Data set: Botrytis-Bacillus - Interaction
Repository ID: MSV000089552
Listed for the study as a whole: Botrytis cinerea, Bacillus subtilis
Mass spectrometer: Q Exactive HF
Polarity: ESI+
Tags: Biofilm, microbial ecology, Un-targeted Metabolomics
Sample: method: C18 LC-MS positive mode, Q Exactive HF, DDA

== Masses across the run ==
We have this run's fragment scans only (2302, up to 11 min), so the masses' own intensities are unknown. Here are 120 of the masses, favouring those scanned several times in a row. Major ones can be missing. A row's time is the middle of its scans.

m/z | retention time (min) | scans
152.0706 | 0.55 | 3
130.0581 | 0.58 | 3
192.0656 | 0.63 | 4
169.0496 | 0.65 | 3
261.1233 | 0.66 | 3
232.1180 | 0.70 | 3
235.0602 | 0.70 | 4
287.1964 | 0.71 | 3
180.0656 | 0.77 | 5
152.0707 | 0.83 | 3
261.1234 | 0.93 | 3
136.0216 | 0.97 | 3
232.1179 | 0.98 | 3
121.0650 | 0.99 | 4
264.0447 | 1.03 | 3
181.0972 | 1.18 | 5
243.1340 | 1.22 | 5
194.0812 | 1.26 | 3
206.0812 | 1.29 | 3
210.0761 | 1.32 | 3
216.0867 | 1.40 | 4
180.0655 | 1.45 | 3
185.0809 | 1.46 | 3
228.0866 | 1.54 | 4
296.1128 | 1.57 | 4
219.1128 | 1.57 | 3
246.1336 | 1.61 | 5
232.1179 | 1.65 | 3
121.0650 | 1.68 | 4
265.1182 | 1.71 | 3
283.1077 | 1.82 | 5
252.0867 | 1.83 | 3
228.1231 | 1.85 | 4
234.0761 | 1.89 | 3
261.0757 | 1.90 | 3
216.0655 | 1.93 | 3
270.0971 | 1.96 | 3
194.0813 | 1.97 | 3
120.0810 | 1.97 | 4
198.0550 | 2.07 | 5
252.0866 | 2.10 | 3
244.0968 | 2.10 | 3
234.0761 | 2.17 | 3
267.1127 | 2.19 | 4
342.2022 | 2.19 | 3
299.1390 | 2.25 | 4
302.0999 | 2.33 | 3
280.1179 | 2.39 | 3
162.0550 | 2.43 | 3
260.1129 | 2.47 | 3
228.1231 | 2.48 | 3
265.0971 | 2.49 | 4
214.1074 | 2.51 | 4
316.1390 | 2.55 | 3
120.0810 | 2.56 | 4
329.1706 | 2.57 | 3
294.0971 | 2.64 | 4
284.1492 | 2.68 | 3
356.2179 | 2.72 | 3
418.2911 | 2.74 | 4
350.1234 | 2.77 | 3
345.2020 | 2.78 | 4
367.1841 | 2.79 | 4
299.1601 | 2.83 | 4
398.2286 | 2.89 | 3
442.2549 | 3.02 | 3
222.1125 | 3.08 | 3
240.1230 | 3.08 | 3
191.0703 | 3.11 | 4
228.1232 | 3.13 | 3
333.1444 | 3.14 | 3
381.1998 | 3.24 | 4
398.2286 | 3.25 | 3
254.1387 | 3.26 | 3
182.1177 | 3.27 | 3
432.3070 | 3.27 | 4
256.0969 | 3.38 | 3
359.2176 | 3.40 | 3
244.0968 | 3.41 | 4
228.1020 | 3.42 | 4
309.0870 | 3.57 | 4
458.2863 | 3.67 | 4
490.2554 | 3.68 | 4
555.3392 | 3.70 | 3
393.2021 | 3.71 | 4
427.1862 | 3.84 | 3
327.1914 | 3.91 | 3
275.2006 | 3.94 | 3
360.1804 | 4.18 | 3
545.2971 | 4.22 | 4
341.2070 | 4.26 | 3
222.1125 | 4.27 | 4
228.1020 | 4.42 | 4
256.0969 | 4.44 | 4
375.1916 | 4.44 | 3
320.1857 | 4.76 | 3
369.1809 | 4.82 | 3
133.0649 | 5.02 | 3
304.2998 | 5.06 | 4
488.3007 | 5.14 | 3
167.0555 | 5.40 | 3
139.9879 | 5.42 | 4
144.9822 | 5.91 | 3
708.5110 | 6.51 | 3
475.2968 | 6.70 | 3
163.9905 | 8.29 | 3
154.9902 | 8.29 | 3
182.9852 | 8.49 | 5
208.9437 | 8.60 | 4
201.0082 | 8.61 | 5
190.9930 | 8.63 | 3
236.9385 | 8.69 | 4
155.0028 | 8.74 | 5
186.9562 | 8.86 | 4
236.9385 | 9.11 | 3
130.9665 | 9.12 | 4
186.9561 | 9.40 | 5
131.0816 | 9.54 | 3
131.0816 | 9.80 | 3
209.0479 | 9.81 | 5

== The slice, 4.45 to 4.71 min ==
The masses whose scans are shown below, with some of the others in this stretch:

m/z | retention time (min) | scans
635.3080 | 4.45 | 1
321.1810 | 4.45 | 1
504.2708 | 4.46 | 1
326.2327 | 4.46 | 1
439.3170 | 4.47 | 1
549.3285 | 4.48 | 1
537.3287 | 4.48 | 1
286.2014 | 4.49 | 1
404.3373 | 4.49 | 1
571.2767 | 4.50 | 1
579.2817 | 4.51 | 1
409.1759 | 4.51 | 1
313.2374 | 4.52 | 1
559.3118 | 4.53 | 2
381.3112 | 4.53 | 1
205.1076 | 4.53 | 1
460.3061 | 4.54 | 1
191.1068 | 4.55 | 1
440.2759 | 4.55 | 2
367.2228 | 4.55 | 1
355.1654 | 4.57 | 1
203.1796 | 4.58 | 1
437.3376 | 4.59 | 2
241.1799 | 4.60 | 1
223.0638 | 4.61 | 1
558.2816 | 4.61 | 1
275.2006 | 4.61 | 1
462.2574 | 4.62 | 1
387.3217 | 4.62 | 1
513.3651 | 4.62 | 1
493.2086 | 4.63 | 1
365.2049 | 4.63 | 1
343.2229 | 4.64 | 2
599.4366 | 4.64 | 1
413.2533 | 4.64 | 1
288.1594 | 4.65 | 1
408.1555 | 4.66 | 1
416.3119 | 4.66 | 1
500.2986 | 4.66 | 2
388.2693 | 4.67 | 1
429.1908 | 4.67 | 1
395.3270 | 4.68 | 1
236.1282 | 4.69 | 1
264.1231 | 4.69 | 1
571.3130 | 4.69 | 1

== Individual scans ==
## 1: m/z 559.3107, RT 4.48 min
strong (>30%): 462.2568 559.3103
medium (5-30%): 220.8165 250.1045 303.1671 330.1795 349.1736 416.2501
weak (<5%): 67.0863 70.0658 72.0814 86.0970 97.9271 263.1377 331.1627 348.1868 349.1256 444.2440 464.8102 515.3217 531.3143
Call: Ion C27H44N4NaO7+, likely [M+Na]+ of C27H44N4O7; structure open. Another ion of the same compound would help confirm this. Estimated probability 0.89.
Assigned peaks: m/z 70.0658 C4H8N+; m/z 72.0814 C4H10N+; m/z 86.0970 C5H12N+; m/z 250.1045 C8H16N3O6+; m/z 263.1377 C12H20N2NaO3+; m/z 303.1671 C12H23N4O5+; m/z 330.1795 C16H25N3NaO3+; m/z 515.3217 C26H44N4NaO5+ (loss of CO2); m/z 559.3103 precursor

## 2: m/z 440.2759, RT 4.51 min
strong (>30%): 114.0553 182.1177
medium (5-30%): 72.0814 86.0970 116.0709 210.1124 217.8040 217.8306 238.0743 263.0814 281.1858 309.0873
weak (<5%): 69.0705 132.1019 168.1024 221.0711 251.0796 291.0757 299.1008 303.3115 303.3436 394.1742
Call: Best ion formula, uncertain: C20H43NO7P+. This scan alone may not settle the call. Estimated probability 0.52.
Assigned peaks: m/z 69.0705 C5H9+; m/z 72.0814 C4H10N+; m/z 86.0970 C5H12N+; m/z 114.0553 C5H8NO2+; m/z 116.0709 C5H10NO2+; m/z 132.1019 C6H14NO2+; m/z 168.1024 C9H14NO2+; m/z 182.1177 C10H16NO2+; m/z 210.1124 C11H16NO3+

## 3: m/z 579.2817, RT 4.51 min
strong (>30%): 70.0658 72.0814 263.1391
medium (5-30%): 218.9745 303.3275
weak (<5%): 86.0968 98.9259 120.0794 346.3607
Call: Fragments with one fitting formula: 72.0814 C4H10N+, 70.0658 C4H8N+. No formula scored well. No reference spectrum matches.

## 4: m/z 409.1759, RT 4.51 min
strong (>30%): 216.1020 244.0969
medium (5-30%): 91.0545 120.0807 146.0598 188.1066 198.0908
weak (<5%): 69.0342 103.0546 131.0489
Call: Ion C23H25N2O5+, likely [M+H]+ of C23H24N2O5; structure open. Estimated probability 0.76. Likely class: Carboxylic acids and derivatives.
Assigned peaks: m/z 91.0545 C7H7+; m/z 120.0807 C8H10N+; m/z 131.0489 C9H7O+; m/z 146.0598 C9H8NO+; m/z 188.1066 C12H14NO+; m/z 216.1020 C13H14NO2+ (loss of C10H11NO3); m/z 244.0969 C14H14NO3+ (loss of C9H11NO2)

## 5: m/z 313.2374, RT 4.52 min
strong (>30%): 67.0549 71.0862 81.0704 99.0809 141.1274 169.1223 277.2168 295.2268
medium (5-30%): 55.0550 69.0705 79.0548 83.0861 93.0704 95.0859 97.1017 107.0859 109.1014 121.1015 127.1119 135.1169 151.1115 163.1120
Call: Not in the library, but it fragments like FA 18:2;O offset by +15.9949 = +O. So [M+H]+ of C18H32O4. Probably an extra oxygen (hydroxylated or oxidized form); the site is not known. The scaffold is a hypothesis.
Assigned peaks: m/z 55.0550 C4H7+; m/z 67.0549 C5H7+; m/z 69.0705 C5H9+; m/z 71.0862 C5H11+; m/z 79.0548 C6H7+; m/z 81.0704 C6H9+; m/z 83.0861 C6H11+; m/z 93.0704 C7H9+; m/z 95.0859 C7H11+; m/z 97.1017 C7H13+; m/z 99.0809 C6H11O+; m/z 107.0859 C8H11+; m/z 109.1014 C8H13+; m/z 121.1015 C9H13+ (loss of C9H20O4); m/z 127.1119 C8H15O+ (loss of C10H18O3); m/z 135.1169 C10H15+ (loss of C8H18O4); m/z 151.1115 C10H15O+ (loss of C8H18O3); m/z 163.1120 C11H15O+; m/z 169.1223 C10H17O2+ (loss of C8H16O2); m/z 277.2168 C18H29O2+ (loss of 2 H2O); m/z 295.2268 C18H31O3+ (loss of H2O)

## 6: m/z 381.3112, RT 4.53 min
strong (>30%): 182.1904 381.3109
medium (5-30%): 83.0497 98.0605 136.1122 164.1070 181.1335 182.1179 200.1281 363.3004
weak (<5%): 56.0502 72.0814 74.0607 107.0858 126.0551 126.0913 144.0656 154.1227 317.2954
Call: Ion C22H41N2O3+, likely [M+H]+ of C22H40N2O3; structure open. Estimated probability 0.87.
Assigned peaks: m/z 56.0502 C3H6N+; m/z 72.0814 C4H10N+; m/z 74.0607 C3H8NO+; m/z 83.0497 C5H7O+; m/z 98.0605 C5H8NO+; m/z 126.0551 C6H8NO2+; m/z 136.1122 C9H14N+; m/z 144.0656 C6H10NO3+; m/z 154.1227 C9H16NO+; m/z 164.1070 C10H14NO+; m/z 181.1335 C10H17N2O+; m/z 182.1179 C10H16NO2+ (loss of C12H25NO); m/z 182.1904 C12H24N+ (loss of C10H17NO3); m/z 200.1281 C10H18NO3+ (loss of C12H23N); m/z 363.3004 C22H39N2O2+ (loss of H2O); m/z 381.3109 precursor
Possible structures for C22H40N2O3 [M+H]+ (probability): CC1(C)CC2(CC(C)(C)N1O)OC1(CCCCCCCCCCC1)NC2=O, p=0.29; CC1(C)CC2(CC(C)(CO)N1)OC1(CCCCCCCCCCC1)NC2=O (in silico), p=0.04; something else, p=0.67

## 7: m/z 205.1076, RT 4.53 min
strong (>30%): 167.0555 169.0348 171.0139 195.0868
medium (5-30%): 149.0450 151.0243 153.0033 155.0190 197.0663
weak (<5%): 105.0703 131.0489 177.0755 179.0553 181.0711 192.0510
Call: Neutral losses: C4H8 to 149.0450. Fragments with one fitting formula: 149.0450 C5H9O5+. No formula scored well. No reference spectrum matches.

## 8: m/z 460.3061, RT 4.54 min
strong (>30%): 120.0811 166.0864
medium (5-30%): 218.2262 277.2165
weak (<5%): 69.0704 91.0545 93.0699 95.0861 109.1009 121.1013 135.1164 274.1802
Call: Ion C27H42NO5+, likely [M+H]+ of C27H41NO5; structure open. Estimated probability 0.91. Likely class: Carboxylic acids and derivatives.
Assigned peaks: m/z 69.0704 C5H9+; m/z 93.0699 C7H9+; m/z 120.0811 C8H10N+; m/z 166.0864 C9H12NO2+; m/z 277.2165 C18H29O2+ (loss of C9H13NO3)

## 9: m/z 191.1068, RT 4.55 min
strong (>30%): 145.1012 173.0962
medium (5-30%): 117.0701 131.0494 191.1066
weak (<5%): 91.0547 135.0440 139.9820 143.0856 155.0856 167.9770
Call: [M+H]+ of Butylphthalide (C12H14O2); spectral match. c1cccc2c1C(CCCC)OC2=O No standard was run, so an isomer is possible.
Assigned peaks: m/z 91.0547 C7H7+ benzyl/tropylium; m/z 117.0701 C9H9+ (loss of C3H6O2); m/z 131.0494 C9H7O+ (loss of C3H8O); m/z 135.0440 C8H7O2+ (loss of C4H8); m/z 143.0856 C11H11+ (loss of CH4O2); m/z 145.1012 C11H13+ (loss of CH2O2); m/z 155.0856 C12H11+ (loss of 2 H2O); m/z 173.0962 C12H13O+ (loss of H2O); m/z 191.1066 precursor

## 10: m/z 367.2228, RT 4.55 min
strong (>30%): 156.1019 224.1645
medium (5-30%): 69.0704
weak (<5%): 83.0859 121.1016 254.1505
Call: Ion C19H31N2O5+, likely [M+H]+ of C19H30N2O5; structure open. Estimated probability 0.87.
Assigned peaks: m/z 69.0704 C5H9+; m/z 83.0859 C6H11+; m/z 156.1019 C8H14NO2+; m/z 224.1645 C13H22NO2+ (loss of C6H9NO3)

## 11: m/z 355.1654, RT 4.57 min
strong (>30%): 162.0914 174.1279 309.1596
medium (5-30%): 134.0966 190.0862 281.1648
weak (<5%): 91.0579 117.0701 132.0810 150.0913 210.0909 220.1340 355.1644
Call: Ion C20H23N2O4+, likely [M+H]+ of C20H22N2O4; structure open. Estimated probability 0.98.
Assigned peaks: m/z 134.0966 C9H12N+; m/z 162.0914 C10H12NO+ (loss of C10H11NO3); m/z 174.1279 C12H16N+ (loss of C8H7NO4); m/z 190.0862 C11H12NO2+ (loss of C9H11NO2); m/z 281.1648 C18H21N2O+ (loss of C2H2O3); m/z 309.1596 C19H21N2O2+ (loss of CH2O2); m/z 355.1644 precursor

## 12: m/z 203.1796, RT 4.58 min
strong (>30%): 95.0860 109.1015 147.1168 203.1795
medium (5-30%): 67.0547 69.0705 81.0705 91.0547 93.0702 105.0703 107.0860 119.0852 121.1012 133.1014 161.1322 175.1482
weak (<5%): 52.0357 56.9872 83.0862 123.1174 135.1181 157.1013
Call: Ion formula C15H23+; adduct and structure open. Estimated probability 1.00.
Assigned peaks: m/z 67.0547 C5H7+ (loss of C10H16); m/z 69.0705 C5H9+ (loss of C10H14); m/z 81.0705 C6H9+ (loss of C9H14); m/z 83.0862 C6H11+ (loss of C9H12); m/z 91.0547 C7H7+ (loss of C8H16); m/z 93.0702 C7H9+ (loss of C8H14); m/z 95.0860 C7H11+ (loss of C8H12); m/z 105.0703 C8H9+ (loss of C7H14); m/z 107.0860 C8H11+ (loss of C7H12); m/z 109.1015 C8H13+ (loss of C7H10); m/z 119.0852 C9H11+ (loss of C6H12); m/z 121.1012 C9H13+ (loss of C6H10); m/z 123.1174 C9H15+ (loss of C6H8); m/z 133.1014 C10H13+ (loss of C5H10); m/z 135.1181 C10H15+ (loss of C5H8); m/z 147.1168 C11H15+ (loss of C4H8); m/z 161.1322 C12H17+ (loss of C3H6); m/z 175.1482 C13H19+ (loss of C2H4); m/z 203.1795 precursor

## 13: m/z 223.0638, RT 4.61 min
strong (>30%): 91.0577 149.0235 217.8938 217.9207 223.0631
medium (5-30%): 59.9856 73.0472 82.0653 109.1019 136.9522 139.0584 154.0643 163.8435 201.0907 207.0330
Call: Fragments with one fitting formula: 82.0653 C5H8N+. No formula scored well. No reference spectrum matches.

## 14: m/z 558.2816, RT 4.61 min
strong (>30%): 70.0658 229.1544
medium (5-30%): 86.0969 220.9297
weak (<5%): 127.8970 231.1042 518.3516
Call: Fragments with one fitting formula: 86.0969 C5H12N+, 70.0658 C4H8N+. No formula scored well. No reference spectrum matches.

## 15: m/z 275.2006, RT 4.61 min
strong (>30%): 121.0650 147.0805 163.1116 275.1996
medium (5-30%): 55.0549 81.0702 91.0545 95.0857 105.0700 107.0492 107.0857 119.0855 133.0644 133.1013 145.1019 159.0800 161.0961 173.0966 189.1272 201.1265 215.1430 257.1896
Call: Ion formula C18H27O2+; adduct and structure open. Estimated probability 0.99.
Assigned peaks: m/z 55.0549 C4H7+; m/z 81.0702 C6H9+ (loss of C12H18O2); m/z 91.0545 C7H7+ (loss of C11H20O2); m/z 95.0857 C7H11+ (loss of C11H16O2); m/z 105.0700 C8H9+ (loss of C10H18O2); m/z 107.0492 C7H7O+ (loss of C11H20O); m/z 107.0857 C8H11+ (loss of C10H16O2); m/z 119.0855 C9H11+ (loss of C9H16O2); m/z 121.0650 C8H9O+ (loss of C10H18O); m/z 133.0644 C9H9O+ (loss of C9H18O); m/z 133.1013 C10H13+ (loss of C8H14O2); m/z 145.1019 C11H13+ (loss of C7H14O2); m/z 147.0805 C10H11O+ (loss of C8H16O); m/z 159.0800 C11H11O+ (loss of C7H16O); m/z 161.0961 C11H13O+ (loss of C7H14O); m/z 163.1116 C11H15O+ (loss of C7H12O); m/z 173.0966 C12H13O+ (loss of C6H14O); m/z 189.1272 C13H17O+ (loss of C5H10O); m/z 215.1430 C15H19O+ (loss of C3H8O); m/z 275.1996 precursor

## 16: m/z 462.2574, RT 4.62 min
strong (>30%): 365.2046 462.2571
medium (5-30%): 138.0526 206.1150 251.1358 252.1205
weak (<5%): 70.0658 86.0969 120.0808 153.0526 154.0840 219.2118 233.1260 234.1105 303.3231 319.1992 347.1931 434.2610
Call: Ion C22H37N3NaO6+, likely [M+Na]+ of C22H37N3O6; structure open. Estimated probability 0.97.
Assigned peaks: m/z 86.0969 C5H12N+; m/z 120.0808 C8H10N+; m/z 138.0526 C5H9NNaO2+; m/z 154.0840 C6H13NNaO2+; m/z 219.2118 C16H27+; m/z 234.1105 C11H17NNaO3+; m/z 319.1992 C16H28N2NaO3+ (loss of C6H9NO3); m/z 365.2046 C17H30N2NaO5+ (loss of C5H7NO); m/z 462.2571 precursor

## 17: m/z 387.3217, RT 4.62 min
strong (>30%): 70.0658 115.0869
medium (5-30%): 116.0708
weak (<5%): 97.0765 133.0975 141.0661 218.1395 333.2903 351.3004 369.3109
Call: [M+H]+ of C21H42N2O4. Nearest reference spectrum 3-hydroxyhexadecanoyl ornithine, CCCCCCCCCCCCCC(O)CC(=O)NC(CCCN)C(=O)O; the fit is partial, so an isomer is as likely. Chain isomers are possible.
Assigned peaks: m/z 70.0658 C4H8N+; m/z 115.0869 C5H11N2O+; m/z 116.0708 C5H10NO2+; m/z 133.0975 C5H13N2O2+; m/z 351.3004 C21H39N2O2+ (loss of 2 H2O); m/z 369.3109 C21H41N2O3+ (loss of H2O)

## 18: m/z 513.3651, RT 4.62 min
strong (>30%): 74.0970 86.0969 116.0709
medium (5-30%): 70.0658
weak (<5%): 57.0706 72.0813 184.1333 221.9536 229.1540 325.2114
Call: Fragments with one fitting formula: 116.0709 C5H10NO2+, 86.0969 C5H12N+, 74.0970 C4H12N+, 70.0658 C4H8N+. Ranked ion formulas (unconfirmed): C26H49N4O6+, score 0.23. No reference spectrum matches.

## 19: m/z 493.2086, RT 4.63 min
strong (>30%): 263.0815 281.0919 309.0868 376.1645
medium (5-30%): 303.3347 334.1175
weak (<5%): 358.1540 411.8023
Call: Ion C26H29N4O6+, likely [M+H]+ of C26H28N4O6; structure open. Estimated probability 0.97.
Assigned peaks: m/z 263.0815 C16H11N2O2+; m/z 281.0919 C16H13N2O3+; m/z 309.0868 C17H13N2O4+ (loss of C9H16N2O2); m/z 376.1645 C19H24N2O6+•

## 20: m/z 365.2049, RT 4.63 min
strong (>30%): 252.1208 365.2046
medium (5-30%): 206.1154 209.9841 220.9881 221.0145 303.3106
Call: Best ion formula, uncertain: C17H30N2NaO5+. Estimated probability 0.82. Likely class: Carboxylic acids and derivatives.
Assigned peaks: m/z 206.1154 C10H17NNaO2+ (loss of C7H13NO3); m/z 252.1208 C11H19NNaO4+ (loss of C6H11NO); m/z 365.2046 precursor

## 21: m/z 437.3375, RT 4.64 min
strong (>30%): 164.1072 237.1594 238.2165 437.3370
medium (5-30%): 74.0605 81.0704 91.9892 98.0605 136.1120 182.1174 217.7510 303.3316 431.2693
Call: Ion formula C25H45N2O4+; adduct and structure open. Estimated probability 0.98.
Assigned peaks: m/z 74.0605 C3H8NO+; m/z 81.0704 C6H9+; m/z 98.0605 C5H8NO+; m/z 136.1120 C9H14N+; m/z 164.1072 C10H14NO+; m/z 182.1174 C10H16NO2+; m/z 237.1594 C13H21N2O2+; m/z 238.2165 C15H28NO+ (loss of C10H17NO3); m/z 437.3370 precursor

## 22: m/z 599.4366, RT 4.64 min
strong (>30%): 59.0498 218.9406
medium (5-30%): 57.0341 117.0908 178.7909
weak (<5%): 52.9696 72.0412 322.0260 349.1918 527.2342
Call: [M+H]+ of C30H62O11; best candidate, uncertain: PPG (10), CC(O)COC(C)COC(C)COC(C)COC(C)COC(C)COC(C)COC(C)COC(C)COC(C)CO. Estimated probability 0.57. Likely class: Organooxygen compounds.
Assigned peaks: m/z 57.0341 C3H5O+; m/z 59.0498 C3H7O+; m/z 117.0908 C6H13O2+
Possible structures for C30H62O11 [M+H]+ (probability): PPG (10), CC(O)COC(C)COC(C)COC(C)COC(C)COC(C)COC(C)COC(C)COC(C)COC(C)CO, p=0.57; CC(O)COC(C)COC(C)COC(C)COC(C)COCC(C)OCC(C)OCC(C)OCC(C)OCC(C)O, p=0.04; something else, p=0.39

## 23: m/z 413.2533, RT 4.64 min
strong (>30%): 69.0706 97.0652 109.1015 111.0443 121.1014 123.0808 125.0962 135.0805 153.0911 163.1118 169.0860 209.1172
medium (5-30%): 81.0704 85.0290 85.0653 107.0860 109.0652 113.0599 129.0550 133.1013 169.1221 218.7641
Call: Ion C22H37O7+, likely [M+H]+ of C22H36O7; structure open. Estimated probability 0.84.
Assigned peaks: m/z 69.0706 C5H9+; m/z 81.0704 C6H9+; m/z 85.0290 C4H5O2+; m/z 85.0653 C5H9O+; m/z 97.0652 C6H9O+; m/z 107.0860 C8H11+; m/z 109.0652 C7H9O+; m/z 109.1015 C8H13+; m/z 111.0443 C6H7O2+; m/z 113.0599 C6H9O2+; m/z 121.1014 C9H13+; m/z 123.0808 C8H11O+; m/z 125.0962 C8H13O+; m/z 129.0550 C6H9O3+; m/z 133.1013 C10H13+; m/z 135.0805 C9H11O+; m/z 153.0911 C9H13O2+; m/z 163.1118 C11H15O+; m/z 169.0860 C9H13O3+; m/z 169.1221 C10H17O2+; m/z 209.1172 C12H17O3+

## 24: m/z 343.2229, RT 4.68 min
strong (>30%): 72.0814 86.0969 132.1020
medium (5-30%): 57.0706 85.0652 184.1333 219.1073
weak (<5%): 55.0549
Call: Ion C17H31N2O5+, likely [M+H]+ of C17H30N2O5; structure open. Estimated probability 0.96.
Assigned peaks: m/z 57.0706 C4H9+; m/z 72.0814 C4H10N+; m/z 85.0652 C5H9O+; m/z 86.0969 C5H12N+; m/z 132.1020 C6H14NO2+; m/z 184.1333 C10H18NO2+ (loss of C7H13NO3)

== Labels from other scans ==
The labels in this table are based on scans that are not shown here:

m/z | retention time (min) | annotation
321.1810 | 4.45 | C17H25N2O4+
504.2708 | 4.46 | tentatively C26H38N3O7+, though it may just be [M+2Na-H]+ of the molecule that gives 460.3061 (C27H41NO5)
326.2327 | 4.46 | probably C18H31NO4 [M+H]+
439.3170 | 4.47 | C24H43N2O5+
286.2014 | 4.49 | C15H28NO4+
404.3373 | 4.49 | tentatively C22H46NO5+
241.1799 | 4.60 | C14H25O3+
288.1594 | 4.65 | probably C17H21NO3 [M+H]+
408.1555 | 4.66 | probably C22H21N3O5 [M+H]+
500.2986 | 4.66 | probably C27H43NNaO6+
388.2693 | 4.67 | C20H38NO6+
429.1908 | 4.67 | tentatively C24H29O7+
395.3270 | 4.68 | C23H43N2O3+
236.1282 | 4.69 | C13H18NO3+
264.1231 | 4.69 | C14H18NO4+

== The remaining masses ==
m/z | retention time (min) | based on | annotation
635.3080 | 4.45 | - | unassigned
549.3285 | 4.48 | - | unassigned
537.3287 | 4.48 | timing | probably [M+H]+ of the molecule that gives 559.3118 (C27H44N4O7)
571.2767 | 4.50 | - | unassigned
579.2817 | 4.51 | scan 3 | unassigned
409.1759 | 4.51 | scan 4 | probably C23H24N2O5 [M+H]+
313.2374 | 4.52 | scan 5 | probably C18H32O4 [M+H]+
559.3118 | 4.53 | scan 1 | probably C27H44N4O7 [M+Na]+
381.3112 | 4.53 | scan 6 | probably C22H40N2O3 [M+H]+
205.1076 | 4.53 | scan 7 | unassigned
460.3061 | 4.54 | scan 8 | probably C27H41NO5 [M+H]+
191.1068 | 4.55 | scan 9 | putatively Butylphthalide, C12H14O2 [M+H]+
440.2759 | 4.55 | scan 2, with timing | tentatively C20H43NO7P+, though it may just be [M+H]+ of the molecule that gives 462.2574 (C22H37N3O6)
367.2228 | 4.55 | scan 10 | probably C19H30N2O5 [M+H]+
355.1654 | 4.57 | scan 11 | probably C20H22N2O4 [M+H]+
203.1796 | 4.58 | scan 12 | C15H23+
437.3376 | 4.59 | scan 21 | C25H45N2O4+
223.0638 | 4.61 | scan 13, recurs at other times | unassigned (perhaps background, or a peak's tail)
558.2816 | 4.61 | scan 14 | unassigned
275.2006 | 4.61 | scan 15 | C18H27O2+
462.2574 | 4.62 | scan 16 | probably C22H37N3O6 [M+Na]+
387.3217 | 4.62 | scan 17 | tentatively 3-hydroxyhexadecanoyl ornithine or an isomer, C21H42N2O4 [M+H]+
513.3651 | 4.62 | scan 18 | unassigned
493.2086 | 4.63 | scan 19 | probably C26H28N4O6 [M+H]+
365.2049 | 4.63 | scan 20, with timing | probably [M+Na]+ of the molecule that gives 343.2229 (C17H30N2O5)
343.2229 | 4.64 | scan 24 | probably C17H30N2O5 [M+H]+
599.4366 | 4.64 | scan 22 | tentatively PPG (10), C30H62O11 [M+H]+, usually a lab contaminant
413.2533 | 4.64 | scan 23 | probably C22H36O7 [M+H]+
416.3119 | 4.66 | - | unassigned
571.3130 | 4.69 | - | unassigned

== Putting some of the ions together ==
- At 4.53 min, 2 masses probably come from one molecule, C27H44N4O7: 559.3118 [M+Na]+ and 537.3287 [M+H]+.
- At 4.64 min, 2 masses probably come from one molecule, C17H30N2O5: 343.2229 [M+H]+ and 365.2049 [M+Na]+.